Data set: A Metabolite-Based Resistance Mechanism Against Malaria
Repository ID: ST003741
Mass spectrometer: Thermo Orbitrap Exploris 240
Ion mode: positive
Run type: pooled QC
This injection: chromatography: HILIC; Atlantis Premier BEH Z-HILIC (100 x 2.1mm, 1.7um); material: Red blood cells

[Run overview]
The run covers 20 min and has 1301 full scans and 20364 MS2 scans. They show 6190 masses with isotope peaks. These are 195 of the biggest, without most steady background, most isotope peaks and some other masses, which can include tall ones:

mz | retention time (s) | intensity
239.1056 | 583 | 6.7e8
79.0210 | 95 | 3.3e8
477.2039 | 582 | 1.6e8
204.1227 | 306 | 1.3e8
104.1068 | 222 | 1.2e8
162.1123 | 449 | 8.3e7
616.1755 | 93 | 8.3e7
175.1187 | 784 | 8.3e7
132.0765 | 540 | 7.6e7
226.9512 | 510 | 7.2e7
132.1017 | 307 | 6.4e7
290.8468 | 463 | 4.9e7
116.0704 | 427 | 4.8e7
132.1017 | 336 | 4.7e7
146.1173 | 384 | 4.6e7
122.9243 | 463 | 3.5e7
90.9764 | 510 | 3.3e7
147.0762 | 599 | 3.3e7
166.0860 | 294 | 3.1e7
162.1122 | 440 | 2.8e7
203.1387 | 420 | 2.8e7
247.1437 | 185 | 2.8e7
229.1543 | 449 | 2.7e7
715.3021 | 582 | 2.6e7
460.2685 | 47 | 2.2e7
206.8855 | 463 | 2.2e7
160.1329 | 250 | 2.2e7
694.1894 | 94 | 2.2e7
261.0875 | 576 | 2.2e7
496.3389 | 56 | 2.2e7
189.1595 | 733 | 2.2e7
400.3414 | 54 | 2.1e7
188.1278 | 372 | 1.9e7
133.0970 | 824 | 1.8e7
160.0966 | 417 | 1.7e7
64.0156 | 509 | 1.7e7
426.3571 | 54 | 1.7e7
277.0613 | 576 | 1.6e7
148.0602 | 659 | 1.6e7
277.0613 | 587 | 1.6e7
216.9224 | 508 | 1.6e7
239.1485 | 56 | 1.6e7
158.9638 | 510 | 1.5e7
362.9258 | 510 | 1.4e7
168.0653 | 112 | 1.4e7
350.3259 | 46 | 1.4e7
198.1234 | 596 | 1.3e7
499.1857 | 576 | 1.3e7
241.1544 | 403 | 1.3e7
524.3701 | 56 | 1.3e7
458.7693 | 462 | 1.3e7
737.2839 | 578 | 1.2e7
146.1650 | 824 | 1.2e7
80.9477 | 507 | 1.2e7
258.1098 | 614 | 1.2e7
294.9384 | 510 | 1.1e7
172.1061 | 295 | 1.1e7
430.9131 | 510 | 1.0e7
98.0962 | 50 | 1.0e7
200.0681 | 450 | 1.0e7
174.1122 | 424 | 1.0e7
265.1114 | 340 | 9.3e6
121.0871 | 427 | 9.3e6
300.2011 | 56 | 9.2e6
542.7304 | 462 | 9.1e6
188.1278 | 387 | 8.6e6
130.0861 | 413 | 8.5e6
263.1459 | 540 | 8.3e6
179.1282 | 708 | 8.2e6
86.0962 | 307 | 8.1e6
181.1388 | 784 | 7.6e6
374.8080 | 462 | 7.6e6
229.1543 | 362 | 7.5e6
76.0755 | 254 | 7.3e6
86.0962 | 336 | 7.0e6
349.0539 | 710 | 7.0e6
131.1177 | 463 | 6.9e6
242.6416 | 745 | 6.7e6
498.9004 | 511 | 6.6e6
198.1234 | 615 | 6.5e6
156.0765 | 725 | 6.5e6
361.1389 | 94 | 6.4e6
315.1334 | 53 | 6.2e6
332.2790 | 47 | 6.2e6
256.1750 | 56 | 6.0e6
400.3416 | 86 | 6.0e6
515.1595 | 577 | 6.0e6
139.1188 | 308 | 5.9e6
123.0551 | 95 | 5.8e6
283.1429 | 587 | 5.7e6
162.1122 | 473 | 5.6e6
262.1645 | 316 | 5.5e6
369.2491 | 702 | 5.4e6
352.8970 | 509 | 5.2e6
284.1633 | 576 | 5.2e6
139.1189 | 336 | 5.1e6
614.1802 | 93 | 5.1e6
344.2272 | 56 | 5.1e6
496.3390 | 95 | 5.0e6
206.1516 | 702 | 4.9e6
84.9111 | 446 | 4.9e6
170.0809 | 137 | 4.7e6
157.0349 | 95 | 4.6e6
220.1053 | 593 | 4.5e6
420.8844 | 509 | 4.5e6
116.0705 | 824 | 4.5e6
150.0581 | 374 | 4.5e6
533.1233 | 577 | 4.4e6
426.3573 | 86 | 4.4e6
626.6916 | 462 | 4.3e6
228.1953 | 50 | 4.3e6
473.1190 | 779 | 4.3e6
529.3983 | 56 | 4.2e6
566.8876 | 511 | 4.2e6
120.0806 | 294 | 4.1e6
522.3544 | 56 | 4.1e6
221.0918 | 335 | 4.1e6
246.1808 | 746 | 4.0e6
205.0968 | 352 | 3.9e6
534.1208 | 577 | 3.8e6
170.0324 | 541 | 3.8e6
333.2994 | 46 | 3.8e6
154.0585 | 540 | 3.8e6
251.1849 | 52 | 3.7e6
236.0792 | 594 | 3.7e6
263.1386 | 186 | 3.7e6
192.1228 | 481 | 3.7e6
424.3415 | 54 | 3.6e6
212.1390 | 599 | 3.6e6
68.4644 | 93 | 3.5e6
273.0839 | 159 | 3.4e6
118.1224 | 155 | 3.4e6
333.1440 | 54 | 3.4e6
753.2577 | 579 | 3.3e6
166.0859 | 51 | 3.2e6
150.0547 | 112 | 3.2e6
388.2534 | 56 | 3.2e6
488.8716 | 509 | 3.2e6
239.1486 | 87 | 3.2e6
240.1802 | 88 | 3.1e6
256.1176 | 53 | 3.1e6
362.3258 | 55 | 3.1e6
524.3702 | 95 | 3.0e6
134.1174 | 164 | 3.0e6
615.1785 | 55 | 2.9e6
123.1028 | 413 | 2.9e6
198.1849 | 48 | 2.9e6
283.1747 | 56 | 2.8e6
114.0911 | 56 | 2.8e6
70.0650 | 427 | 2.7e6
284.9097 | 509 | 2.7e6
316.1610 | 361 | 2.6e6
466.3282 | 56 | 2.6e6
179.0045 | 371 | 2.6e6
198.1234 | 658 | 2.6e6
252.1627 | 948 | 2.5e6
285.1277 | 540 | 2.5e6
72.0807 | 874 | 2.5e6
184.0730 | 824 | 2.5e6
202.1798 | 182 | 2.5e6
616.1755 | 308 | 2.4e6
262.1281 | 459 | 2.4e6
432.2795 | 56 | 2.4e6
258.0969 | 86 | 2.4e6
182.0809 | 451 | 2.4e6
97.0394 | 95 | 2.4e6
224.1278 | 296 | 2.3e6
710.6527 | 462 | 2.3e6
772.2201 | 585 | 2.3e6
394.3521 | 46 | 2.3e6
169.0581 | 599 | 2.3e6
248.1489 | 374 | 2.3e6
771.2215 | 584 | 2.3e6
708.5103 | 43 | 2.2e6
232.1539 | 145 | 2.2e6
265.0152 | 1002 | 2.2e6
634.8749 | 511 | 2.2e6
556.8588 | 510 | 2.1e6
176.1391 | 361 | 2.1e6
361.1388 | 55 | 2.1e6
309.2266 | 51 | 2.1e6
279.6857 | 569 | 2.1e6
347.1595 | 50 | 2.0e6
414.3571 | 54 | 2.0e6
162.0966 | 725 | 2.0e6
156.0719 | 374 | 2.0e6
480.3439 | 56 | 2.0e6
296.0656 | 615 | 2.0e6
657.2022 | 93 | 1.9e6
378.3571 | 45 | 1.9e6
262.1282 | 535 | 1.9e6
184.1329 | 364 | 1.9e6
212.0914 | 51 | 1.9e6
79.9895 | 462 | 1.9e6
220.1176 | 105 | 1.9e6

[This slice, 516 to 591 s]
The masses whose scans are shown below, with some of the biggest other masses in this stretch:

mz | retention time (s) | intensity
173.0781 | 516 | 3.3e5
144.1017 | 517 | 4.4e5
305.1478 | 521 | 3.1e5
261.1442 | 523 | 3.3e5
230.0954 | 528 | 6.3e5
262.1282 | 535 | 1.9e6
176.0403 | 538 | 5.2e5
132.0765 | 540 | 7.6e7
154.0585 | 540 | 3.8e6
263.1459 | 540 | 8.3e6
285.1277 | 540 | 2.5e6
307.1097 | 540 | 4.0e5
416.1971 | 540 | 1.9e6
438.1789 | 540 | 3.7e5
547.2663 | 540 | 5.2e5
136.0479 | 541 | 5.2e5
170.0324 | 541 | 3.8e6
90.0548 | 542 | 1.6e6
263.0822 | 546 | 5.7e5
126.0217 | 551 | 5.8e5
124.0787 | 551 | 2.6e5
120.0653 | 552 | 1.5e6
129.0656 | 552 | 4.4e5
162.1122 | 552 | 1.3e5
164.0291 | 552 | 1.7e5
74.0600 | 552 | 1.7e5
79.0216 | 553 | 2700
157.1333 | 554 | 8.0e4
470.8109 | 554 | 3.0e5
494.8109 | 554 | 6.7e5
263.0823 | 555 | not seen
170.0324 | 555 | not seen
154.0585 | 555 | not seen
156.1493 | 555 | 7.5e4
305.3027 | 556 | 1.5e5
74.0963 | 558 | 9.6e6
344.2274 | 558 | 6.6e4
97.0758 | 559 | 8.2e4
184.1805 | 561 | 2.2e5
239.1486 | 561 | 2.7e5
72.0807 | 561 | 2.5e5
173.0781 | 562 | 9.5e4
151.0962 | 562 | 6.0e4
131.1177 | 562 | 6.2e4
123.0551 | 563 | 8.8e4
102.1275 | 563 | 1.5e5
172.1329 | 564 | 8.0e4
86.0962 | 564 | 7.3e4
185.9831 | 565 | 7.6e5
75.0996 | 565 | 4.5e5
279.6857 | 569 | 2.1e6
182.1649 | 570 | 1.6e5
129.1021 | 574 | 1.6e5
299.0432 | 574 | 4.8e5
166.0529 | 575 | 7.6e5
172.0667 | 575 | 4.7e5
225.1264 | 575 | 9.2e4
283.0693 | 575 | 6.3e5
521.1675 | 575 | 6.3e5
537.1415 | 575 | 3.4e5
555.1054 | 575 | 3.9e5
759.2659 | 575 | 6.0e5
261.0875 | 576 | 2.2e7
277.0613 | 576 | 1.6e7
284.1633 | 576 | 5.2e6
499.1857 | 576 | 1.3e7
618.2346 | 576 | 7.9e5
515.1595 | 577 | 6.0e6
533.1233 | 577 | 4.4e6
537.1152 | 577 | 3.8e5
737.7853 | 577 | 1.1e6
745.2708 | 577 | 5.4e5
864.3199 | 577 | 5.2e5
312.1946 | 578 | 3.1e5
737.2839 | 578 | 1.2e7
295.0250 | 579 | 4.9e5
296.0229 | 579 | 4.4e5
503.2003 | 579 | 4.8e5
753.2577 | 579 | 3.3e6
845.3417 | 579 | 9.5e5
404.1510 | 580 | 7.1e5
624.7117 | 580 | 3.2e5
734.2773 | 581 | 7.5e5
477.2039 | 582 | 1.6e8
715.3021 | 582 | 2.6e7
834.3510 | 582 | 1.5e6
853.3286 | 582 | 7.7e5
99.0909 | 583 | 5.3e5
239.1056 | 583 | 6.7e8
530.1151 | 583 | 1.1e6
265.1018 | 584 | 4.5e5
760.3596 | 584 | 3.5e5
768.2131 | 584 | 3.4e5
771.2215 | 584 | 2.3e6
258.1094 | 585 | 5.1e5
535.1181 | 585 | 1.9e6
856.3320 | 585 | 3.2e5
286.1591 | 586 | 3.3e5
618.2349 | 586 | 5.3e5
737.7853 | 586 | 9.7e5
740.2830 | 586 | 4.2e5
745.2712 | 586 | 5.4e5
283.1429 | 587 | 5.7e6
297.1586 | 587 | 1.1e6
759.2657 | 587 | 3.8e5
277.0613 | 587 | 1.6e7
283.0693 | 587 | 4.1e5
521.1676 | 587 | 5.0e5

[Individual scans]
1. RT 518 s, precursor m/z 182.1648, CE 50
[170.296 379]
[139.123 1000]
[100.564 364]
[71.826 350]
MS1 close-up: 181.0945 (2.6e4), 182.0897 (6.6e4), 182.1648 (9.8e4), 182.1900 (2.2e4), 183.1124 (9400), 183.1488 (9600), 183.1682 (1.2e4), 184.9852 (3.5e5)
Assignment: Composition C10H20N3+; not identified further. This scan alone may not settle the call. Some main peaks are unassigned, so the spectrum may be mixed. The spectrum may be mixed.

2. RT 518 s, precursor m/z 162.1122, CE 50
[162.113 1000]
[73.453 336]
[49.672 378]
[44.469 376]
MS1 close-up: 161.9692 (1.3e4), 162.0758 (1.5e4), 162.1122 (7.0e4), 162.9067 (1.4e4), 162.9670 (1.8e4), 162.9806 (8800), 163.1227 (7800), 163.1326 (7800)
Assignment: Composition C7H16NO3+; not identified further. This scan alone may not settle the call. Some main peaks are unassigned, so the spectrum may be mixed.

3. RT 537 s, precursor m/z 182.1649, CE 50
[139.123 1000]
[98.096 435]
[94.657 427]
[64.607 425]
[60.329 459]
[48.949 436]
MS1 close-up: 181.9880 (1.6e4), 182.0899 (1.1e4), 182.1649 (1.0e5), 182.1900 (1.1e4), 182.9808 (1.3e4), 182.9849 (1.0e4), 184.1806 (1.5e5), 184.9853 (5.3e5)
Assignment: Ion C10H20N3+, likely [M+H]+ of C10H19N3; structure open. Some main peaks are unassigned, so the spectrum may be mixed.

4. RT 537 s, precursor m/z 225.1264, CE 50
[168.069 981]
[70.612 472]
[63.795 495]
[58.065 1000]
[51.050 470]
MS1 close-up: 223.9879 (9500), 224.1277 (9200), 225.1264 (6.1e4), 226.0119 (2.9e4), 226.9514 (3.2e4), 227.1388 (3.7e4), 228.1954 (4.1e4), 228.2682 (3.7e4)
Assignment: Composition C8H21N2O3S+; not identified further.
Assigned peaks:
58.065 C3H8N+
168.069 C5H14NO3S+ (C3H7N lost)

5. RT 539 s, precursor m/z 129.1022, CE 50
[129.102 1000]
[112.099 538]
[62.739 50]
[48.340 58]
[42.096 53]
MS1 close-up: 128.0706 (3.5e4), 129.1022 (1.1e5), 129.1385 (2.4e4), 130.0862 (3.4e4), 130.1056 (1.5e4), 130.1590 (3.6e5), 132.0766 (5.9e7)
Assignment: Composition C6H13N2O+; not identified further. This scan alone may not settle the call.

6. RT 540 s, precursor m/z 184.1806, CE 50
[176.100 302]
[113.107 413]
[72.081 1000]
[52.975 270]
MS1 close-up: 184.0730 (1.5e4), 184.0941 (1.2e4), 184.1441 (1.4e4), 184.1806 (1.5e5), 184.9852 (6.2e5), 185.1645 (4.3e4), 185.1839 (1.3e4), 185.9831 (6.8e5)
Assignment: Ion C10H22N3+, likely [M+H]+ of C10H21N3; structure open.
Assigned peaks:
72.081 C4H10N+
113.107 C6H13N2+ (C4H9N lost)

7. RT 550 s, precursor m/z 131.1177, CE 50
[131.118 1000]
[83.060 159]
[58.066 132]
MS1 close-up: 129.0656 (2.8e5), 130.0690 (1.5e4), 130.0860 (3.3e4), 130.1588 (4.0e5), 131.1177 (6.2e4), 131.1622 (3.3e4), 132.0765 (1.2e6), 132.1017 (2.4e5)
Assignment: Composition C6H15N2O+; not identified further. This scan alone may not settle the call.
Assigned peaks:
58.066 C3H8N+ (C3H7NO lost)
83.060 C4H7N2+
131.118 C6H15N2O+ precursor

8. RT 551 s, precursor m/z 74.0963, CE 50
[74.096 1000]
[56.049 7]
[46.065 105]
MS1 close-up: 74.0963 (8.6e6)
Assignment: Composition C4H12N+; not identified further. Class: Organonitrogen compounds. Possibly formed in the source.
Assigned peaks:
46.065 C2H8N+ (C2H4 lost)
74.096 C4H12N+ precursor

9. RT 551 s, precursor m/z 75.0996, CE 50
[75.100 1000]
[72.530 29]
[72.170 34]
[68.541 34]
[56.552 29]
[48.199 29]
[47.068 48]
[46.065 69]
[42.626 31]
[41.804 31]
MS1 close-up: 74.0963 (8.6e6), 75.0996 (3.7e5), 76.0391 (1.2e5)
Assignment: Composition C4H12N+; not identified further. What was isolated is the M+1 isotope of that ion.

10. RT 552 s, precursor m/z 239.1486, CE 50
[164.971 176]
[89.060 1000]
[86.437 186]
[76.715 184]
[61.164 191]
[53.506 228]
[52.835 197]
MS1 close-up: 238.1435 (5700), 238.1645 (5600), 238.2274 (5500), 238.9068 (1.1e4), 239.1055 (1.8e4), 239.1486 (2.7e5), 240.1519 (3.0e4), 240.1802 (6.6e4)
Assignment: Composition C10H23O6+; not identified further. This scan alone may not settle the call. Some main peaks are unassigned, so the spectrum may be mixed.

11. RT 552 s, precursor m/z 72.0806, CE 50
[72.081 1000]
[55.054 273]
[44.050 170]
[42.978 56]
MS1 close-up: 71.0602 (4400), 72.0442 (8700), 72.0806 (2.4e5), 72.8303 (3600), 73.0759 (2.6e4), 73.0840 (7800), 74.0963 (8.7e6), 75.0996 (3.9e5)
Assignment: Ion C4H10N+, likely [M+H]+ of C4H9N; structure open.
Assigned peaks:
44.050 C2H6N+ (C2H4 lost)
55.054 C4H7+ (NH3 lost)
72.081 C4H10N+ precursor
Ranked candidates for C4H9N [M+H]+:
Pyrrolidine, C1CCNC1 0.18
none of these 0.82

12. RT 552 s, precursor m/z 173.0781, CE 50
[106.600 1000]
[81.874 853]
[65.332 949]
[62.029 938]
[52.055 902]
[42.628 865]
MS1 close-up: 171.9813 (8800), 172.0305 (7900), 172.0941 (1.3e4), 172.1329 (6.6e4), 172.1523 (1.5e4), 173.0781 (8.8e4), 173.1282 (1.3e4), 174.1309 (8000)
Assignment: Composition C6H14NaO4+; not identified further. This ion alone may not settle the call. Some main peaks are unassigned, so the spectrum may be mixed.

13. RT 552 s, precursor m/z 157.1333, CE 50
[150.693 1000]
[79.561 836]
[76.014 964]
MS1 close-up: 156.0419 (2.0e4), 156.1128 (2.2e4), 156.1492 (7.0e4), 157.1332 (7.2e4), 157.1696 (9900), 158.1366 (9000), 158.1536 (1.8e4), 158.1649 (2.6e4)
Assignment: Composition C8H17N2O+; not identified further. This scan alone may not settle the call. Some main peaks are unassigned, so the spectrum may be mixed.

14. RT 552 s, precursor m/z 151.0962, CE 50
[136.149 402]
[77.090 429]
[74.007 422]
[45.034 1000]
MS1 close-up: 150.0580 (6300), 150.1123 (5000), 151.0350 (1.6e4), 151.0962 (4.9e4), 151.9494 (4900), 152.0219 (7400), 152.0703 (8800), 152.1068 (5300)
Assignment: Ion C6H15O4+, likely [M+H]+ of C6H14O4; structure open.

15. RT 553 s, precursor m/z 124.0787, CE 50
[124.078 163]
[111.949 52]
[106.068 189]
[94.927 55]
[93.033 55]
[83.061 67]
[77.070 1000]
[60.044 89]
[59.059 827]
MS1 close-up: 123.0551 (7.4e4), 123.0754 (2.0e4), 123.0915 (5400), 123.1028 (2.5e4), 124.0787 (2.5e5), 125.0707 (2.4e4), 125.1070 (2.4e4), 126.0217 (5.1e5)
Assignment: Neutral losses: H2O to 106.068.

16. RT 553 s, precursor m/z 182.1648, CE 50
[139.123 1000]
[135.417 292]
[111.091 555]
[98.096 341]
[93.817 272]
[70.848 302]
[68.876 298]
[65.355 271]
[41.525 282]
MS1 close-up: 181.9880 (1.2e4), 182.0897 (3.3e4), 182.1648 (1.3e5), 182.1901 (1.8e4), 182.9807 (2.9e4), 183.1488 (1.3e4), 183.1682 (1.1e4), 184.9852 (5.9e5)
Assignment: Ion C10H20N3+, likely [M+H]+ of C10H19N3; structure open.
Assigned peaks:
98.096 C6H12N+ (C4H8N2 lost)
111.091 C6H11N2+ (C4H9N lost)
139.123 C8H15N2+ (C2H5N lost)
Ranked candidates for C10H19N3 [M+H]+:
2-(4,5-diethyl-2-methylimidazol-1-yl)ethanamine, CCc1nc(C)n(CCN)c1CC 0.14
none of these 0.86

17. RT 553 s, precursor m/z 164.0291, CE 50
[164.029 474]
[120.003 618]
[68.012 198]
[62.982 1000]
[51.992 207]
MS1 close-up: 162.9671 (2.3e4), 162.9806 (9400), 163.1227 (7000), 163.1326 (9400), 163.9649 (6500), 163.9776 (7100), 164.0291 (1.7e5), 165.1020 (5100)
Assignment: Likely inorganic or metal-containing ion. This scan alone may not settle the call.

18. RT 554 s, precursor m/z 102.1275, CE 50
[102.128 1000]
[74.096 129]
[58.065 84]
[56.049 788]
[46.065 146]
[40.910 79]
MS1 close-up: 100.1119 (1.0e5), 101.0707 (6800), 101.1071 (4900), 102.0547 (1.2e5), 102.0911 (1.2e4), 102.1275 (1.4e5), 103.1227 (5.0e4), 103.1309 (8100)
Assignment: Ion C6H16N+, likely [M+H]+ of C6H15N; structure open. The spectrum may be mixed.

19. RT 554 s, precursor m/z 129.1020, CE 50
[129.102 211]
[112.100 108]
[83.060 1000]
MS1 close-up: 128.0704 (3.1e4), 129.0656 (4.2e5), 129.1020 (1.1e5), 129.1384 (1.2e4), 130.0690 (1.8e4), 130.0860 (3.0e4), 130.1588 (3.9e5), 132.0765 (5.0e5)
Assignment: Ion C6H13N2O+, likely [M+H]+ of C6H12N2O; structure open. The spectrum may be mixed.
Assigned peaks:
83.060 C4H7N2+ (C2H6O lost)
129.102 C6H13N2O+ precursor

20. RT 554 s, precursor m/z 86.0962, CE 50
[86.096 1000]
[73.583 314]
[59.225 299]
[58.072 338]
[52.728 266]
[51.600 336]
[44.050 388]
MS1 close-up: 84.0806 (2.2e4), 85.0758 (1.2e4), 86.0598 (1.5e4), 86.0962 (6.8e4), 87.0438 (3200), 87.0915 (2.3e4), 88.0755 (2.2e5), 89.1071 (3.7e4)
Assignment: Composition C5H12N+; not identified further. This scan alone may not settle the call. Some main peaks are unassigned, so the spectrum may be mixed.

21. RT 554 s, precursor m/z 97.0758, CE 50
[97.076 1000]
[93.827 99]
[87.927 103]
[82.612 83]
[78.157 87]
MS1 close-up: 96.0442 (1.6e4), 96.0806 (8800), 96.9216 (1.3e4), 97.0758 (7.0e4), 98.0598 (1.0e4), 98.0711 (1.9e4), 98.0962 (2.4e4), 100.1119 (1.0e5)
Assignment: Composition C5H9N2+; not identified further. This scan alone may not settle the call.

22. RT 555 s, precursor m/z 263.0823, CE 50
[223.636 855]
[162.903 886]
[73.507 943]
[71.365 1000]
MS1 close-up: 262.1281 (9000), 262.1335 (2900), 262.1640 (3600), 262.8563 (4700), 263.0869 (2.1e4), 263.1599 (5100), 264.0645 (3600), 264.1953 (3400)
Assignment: Best ion formula, uncertain: C8H20KN2O3S+. This ion alone may not settle the call. Some main peaks are unassigned, so the spectrum may be mixed.

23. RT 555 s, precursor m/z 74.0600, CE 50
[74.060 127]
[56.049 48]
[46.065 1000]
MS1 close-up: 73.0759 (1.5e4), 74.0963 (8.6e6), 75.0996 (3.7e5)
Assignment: Ion C3H8NO+, likely [M+H]+ of C3H7NO; structure open. The spectrum may be mixed.
Assigned peaks:
46.065 C2H8N+ (CO lost)
56.049 C3H6N+ (H2O lost)
74.060 C3H8NO+ precursor
Ranked candidates for C3H7NO [M+H]+:
Dimethylformamide, CN(C)C=O 0.33
N-Methylacetamide, CNC(C)=O 0.13
Aminoacetone, CC(=O)CN 0.04
Propanamide, CCC(N)=O 0.03
none of these 0.47

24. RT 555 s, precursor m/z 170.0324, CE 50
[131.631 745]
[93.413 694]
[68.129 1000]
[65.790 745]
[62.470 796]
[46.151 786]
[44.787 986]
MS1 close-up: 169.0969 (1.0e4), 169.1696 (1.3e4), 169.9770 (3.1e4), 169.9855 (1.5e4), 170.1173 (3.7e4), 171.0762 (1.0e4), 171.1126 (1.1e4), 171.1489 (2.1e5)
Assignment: Composition C4H9KN3O2+; not identified further. This ion alone may not settle the call. Some main peaks are unassigned, so the spectrum may be mixed.

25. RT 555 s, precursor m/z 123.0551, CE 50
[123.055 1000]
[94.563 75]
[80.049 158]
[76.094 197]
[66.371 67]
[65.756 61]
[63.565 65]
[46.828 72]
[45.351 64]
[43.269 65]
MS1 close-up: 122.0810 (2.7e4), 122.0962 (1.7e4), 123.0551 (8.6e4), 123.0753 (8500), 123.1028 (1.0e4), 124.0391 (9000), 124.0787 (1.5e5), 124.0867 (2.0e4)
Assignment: Composition C6H7N2O+; not identified further. This scan alone may not settle the call.

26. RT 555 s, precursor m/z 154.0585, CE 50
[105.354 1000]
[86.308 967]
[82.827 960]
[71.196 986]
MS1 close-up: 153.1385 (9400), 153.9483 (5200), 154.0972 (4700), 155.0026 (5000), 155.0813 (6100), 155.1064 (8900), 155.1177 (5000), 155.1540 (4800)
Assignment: Best ion formula, uncertain: C4H9N3NaO2+. This scan alone may not settle the call. Some main peaks are unassigned, so the spectrum may be mixed.

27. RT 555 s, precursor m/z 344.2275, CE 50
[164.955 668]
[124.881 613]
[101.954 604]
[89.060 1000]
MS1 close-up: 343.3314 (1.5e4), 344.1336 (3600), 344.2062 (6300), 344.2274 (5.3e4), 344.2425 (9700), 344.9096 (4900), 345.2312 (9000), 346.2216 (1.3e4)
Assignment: [M+NH4]+ of C14H30O8; best candidate, uncertain: heptaethylene glycol, OCCOCCOCCOCCOCCOCCOCCO. Some main peaks are unassigned, so the spectrum may be mixed.

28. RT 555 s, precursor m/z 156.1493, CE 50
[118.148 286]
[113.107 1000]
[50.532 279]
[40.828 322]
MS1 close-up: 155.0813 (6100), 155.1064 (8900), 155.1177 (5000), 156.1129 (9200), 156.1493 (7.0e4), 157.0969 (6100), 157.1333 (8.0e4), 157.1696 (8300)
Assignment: Ion C8H18N3+, likely [M+H]+ of C8H17N3; structure open. This scan alone may not settle the call.
Assigned peaks:
113.107 C6H13N2+ (C2H5N lost)

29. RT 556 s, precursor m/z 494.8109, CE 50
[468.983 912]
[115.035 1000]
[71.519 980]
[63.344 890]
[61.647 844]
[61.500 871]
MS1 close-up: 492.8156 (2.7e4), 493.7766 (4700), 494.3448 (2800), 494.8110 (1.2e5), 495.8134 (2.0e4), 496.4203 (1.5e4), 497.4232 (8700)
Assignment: Likely inorganic or metal-containing ion. This scan alone may not settle the call.

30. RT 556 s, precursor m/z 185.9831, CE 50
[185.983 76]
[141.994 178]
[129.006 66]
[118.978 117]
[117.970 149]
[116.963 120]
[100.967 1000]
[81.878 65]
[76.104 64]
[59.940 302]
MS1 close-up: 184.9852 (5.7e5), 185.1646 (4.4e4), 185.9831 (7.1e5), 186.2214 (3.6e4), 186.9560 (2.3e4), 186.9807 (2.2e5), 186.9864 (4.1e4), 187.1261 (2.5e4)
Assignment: Likely inorganic or metal-containing ion.

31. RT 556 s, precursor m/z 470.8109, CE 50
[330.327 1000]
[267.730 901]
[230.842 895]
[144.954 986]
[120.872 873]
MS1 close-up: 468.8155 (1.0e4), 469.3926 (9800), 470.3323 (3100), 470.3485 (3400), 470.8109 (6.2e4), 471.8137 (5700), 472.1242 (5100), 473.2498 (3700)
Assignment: Likely inorganic or metal-containing ion.

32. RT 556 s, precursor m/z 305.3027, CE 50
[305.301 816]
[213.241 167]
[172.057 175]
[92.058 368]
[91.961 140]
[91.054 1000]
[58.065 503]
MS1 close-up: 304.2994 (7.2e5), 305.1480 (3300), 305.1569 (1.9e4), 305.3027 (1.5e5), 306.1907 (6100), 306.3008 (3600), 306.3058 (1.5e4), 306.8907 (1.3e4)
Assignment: Benzododecinium, CCCCCCCCCCCC[N+](C)(C)Cc1ccccc1 or a close isomer (C21H38N, [M]+). Class: Benzene and substituted derivatives. What was isolated is the M+1 isotope of that ion.

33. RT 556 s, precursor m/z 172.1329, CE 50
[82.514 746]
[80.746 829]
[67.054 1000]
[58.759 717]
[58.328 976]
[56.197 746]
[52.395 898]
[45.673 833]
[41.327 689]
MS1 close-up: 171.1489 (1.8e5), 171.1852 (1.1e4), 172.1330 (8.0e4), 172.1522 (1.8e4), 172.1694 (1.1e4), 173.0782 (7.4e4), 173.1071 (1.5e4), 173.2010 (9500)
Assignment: Composition C9H18NO2+; not identified further. This scan alone may not settle the call. Some main peaks are unassigned, so the spectrum may be mixed.

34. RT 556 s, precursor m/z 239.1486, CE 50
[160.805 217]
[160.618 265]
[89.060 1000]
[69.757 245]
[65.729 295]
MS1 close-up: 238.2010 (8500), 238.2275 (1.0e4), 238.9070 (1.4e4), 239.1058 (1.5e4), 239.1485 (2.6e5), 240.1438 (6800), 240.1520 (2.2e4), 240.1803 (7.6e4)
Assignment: Composition C10H23O6+; not identified further. This scan alone may not settle the call. Some main peaks are unassigned, so the spectrum may be mixed.

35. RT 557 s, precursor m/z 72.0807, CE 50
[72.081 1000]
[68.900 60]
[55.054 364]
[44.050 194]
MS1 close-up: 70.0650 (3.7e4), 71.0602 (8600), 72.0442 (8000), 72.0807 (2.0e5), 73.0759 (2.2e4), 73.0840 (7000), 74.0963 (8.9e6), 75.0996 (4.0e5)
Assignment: Ion C4H10N+, likely [M+H]+ of C4H9N; structure open.
Assigned peaks:
44.050 C2H6N+ (C2H4 lost)
55.054 C4H7+ (NH3 lost)
72.081 C4H10N+ precursor
Ranked candidates for C4H9N [M+H]+:
Pyrrolidine, C1CCNC1 0.18
none of these 0.82

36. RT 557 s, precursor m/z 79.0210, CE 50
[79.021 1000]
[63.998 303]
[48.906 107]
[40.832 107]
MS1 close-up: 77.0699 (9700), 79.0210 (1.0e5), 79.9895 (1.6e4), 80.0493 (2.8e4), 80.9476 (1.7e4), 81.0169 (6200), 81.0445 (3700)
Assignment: Likely Dimethyl sulfoxide, C[S+](C)[O-] (C2H6OS, [M+H]+). This scan alone may not settle the call.
Ranked candidates for C2H6OS [M+H]+:
Dimethyl sulfoxide, C[S+](C)[O-] 0.73
2-Mercaptoethanol, OCCS 0.11
none of these 0.16

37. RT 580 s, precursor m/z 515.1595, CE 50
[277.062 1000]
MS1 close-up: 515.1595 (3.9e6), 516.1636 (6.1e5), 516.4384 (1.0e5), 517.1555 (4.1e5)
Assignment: Composition C16H36KN4O8S2+; not identified further. This ion alone may not settle the call.

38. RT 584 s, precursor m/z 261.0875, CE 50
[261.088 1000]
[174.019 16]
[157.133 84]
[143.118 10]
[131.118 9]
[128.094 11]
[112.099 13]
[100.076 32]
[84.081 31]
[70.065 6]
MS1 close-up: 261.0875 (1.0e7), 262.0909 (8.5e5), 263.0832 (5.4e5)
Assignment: Best structure, with high confidence: 4-(2-Hydroxyethyl)-1-piperazineethanesulfonic acid, O=S(=O)(O)CCN1CCN(CCO)CC1 (C8H18N2O4S, [M+Na]+). Class: Diazinanes.
Assigned peaks:
70.065 C4H8N+
84.081 C5H10N+
100.076 C5H10NO+
131.118 C6H15N2O+ (*N1CCN(CCO)CC1)
143.118 C7H15N2O+ (*CN1CCN(CCO)CC1)
157.133 C8H17N2O+ (*CCN1CCN(CCO)CC1)
174.019 C4H9NNaO3S+ (C4H9NO lost)
261.088 C8H18N2NaO4S+ precursor
Ranked candidates for C8H18N2O4S [M+Na]+:
4-(2-Hydroxyethyl)-1-piperazineethanesulfonic acid, O=S(=O)(O)CCN1CCN(CCO)CC1 0.98
none of these 0.02

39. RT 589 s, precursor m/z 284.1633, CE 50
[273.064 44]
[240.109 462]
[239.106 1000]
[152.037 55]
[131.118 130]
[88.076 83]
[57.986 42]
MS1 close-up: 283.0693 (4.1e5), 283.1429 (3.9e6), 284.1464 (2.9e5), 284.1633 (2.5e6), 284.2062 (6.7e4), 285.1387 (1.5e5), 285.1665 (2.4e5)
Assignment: Neutral losses: C2H7N to 239.106.

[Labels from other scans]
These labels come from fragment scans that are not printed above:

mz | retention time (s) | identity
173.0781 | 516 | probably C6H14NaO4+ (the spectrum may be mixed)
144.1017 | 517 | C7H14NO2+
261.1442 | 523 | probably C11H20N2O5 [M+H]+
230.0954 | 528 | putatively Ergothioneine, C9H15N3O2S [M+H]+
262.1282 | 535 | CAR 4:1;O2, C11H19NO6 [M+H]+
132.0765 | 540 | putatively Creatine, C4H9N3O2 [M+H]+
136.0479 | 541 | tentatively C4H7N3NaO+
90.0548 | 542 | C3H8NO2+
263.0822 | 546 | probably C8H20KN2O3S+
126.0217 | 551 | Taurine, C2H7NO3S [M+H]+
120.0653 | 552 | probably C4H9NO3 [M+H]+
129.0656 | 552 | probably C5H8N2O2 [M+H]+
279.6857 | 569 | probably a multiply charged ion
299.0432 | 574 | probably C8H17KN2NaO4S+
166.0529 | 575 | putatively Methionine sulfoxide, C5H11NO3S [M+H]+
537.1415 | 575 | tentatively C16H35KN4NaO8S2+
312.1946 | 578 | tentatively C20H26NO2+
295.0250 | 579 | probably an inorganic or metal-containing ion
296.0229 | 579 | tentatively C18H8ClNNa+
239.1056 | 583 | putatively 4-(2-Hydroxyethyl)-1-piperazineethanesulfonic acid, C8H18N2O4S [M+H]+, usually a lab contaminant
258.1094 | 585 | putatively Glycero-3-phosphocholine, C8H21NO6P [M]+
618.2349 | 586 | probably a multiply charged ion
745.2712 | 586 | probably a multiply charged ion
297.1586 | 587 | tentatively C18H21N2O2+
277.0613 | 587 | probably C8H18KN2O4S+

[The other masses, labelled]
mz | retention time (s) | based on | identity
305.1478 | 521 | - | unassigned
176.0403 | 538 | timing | probably [M+2Na-H]+ of the molecule that gives 132.0765 (putatively Creatine)
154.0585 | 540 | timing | probably [M+Na]+ of the molecule that gives 132.0765 (putatively Creatine)
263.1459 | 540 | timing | probably [2M+H]+ of the molecule that gives 132.0765 (putatively Creatine)
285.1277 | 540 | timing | probably [2M+Na]+ of the molecule that gives 132.0765 (putatively Creatine)
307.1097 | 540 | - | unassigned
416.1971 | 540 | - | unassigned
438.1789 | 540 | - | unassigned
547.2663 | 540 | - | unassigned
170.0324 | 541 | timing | probably [M+K]+ of the molecule that gives 132.0765 (putatively Creatine)
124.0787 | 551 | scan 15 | unassigned
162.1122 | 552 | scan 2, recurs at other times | probably C7H16NO3+ (the spectrum may be mixed) (perhaps background, or a peak's tail)
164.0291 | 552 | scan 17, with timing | probably [M+2Na-H]+ of the molecule that gives 120.0653 (C4H9NO3)
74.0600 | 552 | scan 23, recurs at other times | probably C3H7NO [M+H]+ (the spectrum may be mixed) (perhaps background, or a peak's tail)
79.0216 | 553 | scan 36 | likely Dimethyl sulfoxide, C2H6OS [M+H]+, usually a lab contaminant
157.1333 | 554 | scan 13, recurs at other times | probably C8H17N2O+ (the spectrum may be mixed) (perhaps background, or a peak's tail)
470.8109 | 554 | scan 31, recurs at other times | probably an inorganic or metal-containing ion (perhaps background, or a peak's tail)
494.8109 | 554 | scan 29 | probably an inorganic or metal-containing ion
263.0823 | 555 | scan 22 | tentatively C8H20KN2O3S+ (the spectrum may be mixed) (not in the survey scan, so doubtful)
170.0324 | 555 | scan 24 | probably C4H9KN3O2+ (the spectrum may be mixed) (not in the survey scan, so doubtful)
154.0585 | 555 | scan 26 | tentatively C4H9N3NaO2+ (the spectrum may be mixed) (not in the survey scan, so doubtful)
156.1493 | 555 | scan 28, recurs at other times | probably C8H17N3 [M+H]+ (perhaps background, or a peak's tail)
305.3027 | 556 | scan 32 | perhaps an isotope peak of C21H38N+
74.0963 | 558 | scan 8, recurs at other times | C4H12N+ (perhaps background, or a peak's tail)
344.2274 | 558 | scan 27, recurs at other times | tentatively heptaethylene glycol, C14H30O8 [M+NH4]+ (the spectrum may be mixed), usually a lab contaminant (perhaps background, or a peak's tail)
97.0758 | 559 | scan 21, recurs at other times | probably C5H9N2+ (perhaps background, or a peak's tail)
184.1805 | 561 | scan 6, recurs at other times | probably C10H21N3 [M+H]+ (perhaps background, or a peak's tail)
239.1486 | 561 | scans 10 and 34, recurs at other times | probably C10H23O6+ (the spectrum may be mixed) (perhaps background, or a peak's tail)
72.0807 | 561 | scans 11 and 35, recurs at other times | probably C4H9N [M+H]+ (perhaps background, or a peak's tail)
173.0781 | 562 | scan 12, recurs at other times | probably C6H14NaO4+ (the spectrum may be mixed) (perhaps background, or a peak's tail)
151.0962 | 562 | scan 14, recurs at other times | probably C6H14O4 [M+H]+ (perhaps background, or a peak's tail)
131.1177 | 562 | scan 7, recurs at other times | probably C6H15N2O+ (perhaps background, or a peak's tail)
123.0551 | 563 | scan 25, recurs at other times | probably C6H7N2O+ (perhaps background, or a peak's tail)
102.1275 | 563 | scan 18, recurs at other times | probably C6H15N [M+H]+ (the spectrum may be mixed) (perhaps background, or a peak's tail)
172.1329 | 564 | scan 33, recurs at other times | probably C9H18NO2+ (the spectrum may be mixed) (perhaps background, or a peak's tail)
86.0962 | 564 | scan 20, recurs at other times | probably C5H12N+ (the spectrum may be mixed) (perhaps background, or a peak's tail)
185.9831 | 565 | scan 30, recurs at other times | probably an inorganic or metal-containing ion (perhaps background, or a peak's tail)
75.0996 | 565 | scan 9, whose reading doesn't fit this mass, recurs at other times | unassigned (perhaps background, or a peak's tail)
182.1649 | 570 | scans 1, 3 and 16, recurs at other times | probably C10H19N3 [M+H]+ (the spectrum may be mixed) (perhaps background, or a peak's tail)
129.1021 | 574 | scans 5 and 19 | probably C6H12N2O [M+H]+ (the spectrum may be mixed)
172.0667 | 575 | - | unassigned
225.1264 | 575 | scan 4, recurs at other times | C8H21N2O3S+ (perhaps background, or a peak's tail)
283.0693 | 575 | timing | probably [M+2Na-H]+ of the molecule that gives 261.0875 (C8H18N2O4S), usually a lab contaminant
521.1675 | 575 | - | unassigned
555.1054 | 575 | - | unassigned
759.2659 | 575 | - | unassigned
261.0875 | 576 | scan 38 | 4-(2-Hydroxyethyl)-1-piperazineethanesulfonic acid, C8H18N2O4S [M+Na]+, usually a lab contaminant
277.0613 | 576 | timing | probably [M+K]+ of the molecule that gives 261.0875 (C8H18N2O4S), usually a lab contaminant
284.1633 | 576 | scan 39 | unassigned
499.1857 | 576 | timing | probably [2M+Na]+ of the molecule that gives 261.0875 (C8H18N2O4S), usually a lab contaminant
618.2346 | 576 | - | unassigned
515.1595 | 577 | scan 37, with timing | probably [2M+K]+ of the molecule that gives 261.0875 (C8H18N2O4S), usually a lab contaminant
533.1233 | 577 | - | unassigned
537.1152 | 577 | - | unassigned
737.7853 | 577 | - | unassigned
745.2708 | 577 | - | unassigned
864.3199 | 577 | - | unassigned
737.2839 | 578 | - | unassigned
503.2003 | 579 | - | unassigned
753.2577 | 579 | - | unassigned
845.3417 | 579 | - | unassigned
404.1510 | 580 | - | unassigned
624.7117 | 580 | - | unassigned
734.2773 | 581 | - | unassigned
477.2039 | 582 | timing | probably [2M+H]+ of the molecule that gives 239.1056 (C8H18N2O4S), usually a lab contaminant
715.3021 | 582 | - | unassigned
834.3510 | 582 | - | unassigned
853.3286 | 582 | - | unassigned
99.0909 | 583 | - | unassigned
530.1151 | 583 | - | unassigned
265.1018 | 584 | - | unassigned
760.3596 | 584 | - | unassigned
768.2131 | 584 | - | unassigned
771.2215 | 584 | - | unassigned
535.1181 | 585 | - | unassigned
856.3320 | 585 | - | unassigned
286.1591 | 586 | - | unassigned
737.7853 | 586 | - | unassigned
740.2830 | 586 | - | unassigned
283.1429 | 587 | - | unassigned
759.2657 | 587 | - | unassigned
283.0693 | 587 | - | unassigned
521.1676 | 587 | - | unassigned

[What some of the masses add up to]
- At 540 s, 6 masses probably come from one molecule, putatively Creatine (C4H9N3O2): 132.0765 [M+H]+, 154.0585 [M+Na]+, 170.0324 [M+K]+, 176.0403 [M+2Na-H]+, 263.1459 [2M+H]+ and 285.1277 [2M+Na]+.
- At 552 s, 2 masses probably come from one molecule, C4H9NO3: 120.0653 [M+H]+ and 164.0291 [M+2Na-H]+.
- At 576 s, 5 masses probably come from one molecule, 4-(2-Hydroxyethyl)-1-piperazineethanesulfonic acid (C8H18N2O4S), usually a lab contaminant: 261.0875 [M+Na]+, 277.0613 [M+K]+, 283.0693 [M+2Na-H]+, 499.1857 [2M+Na]+ and 515.1595 [2M+K]+.
- At 583 s, 2 masses probably come from one molecule, putatively 4-(2-Hydroxyethyl)-1-piperazineethanesulfonic acid (C8H18N2O4S), usually a lab contaminant: 239.1056 [M+H]+ and 477.2039 [2M+H]+.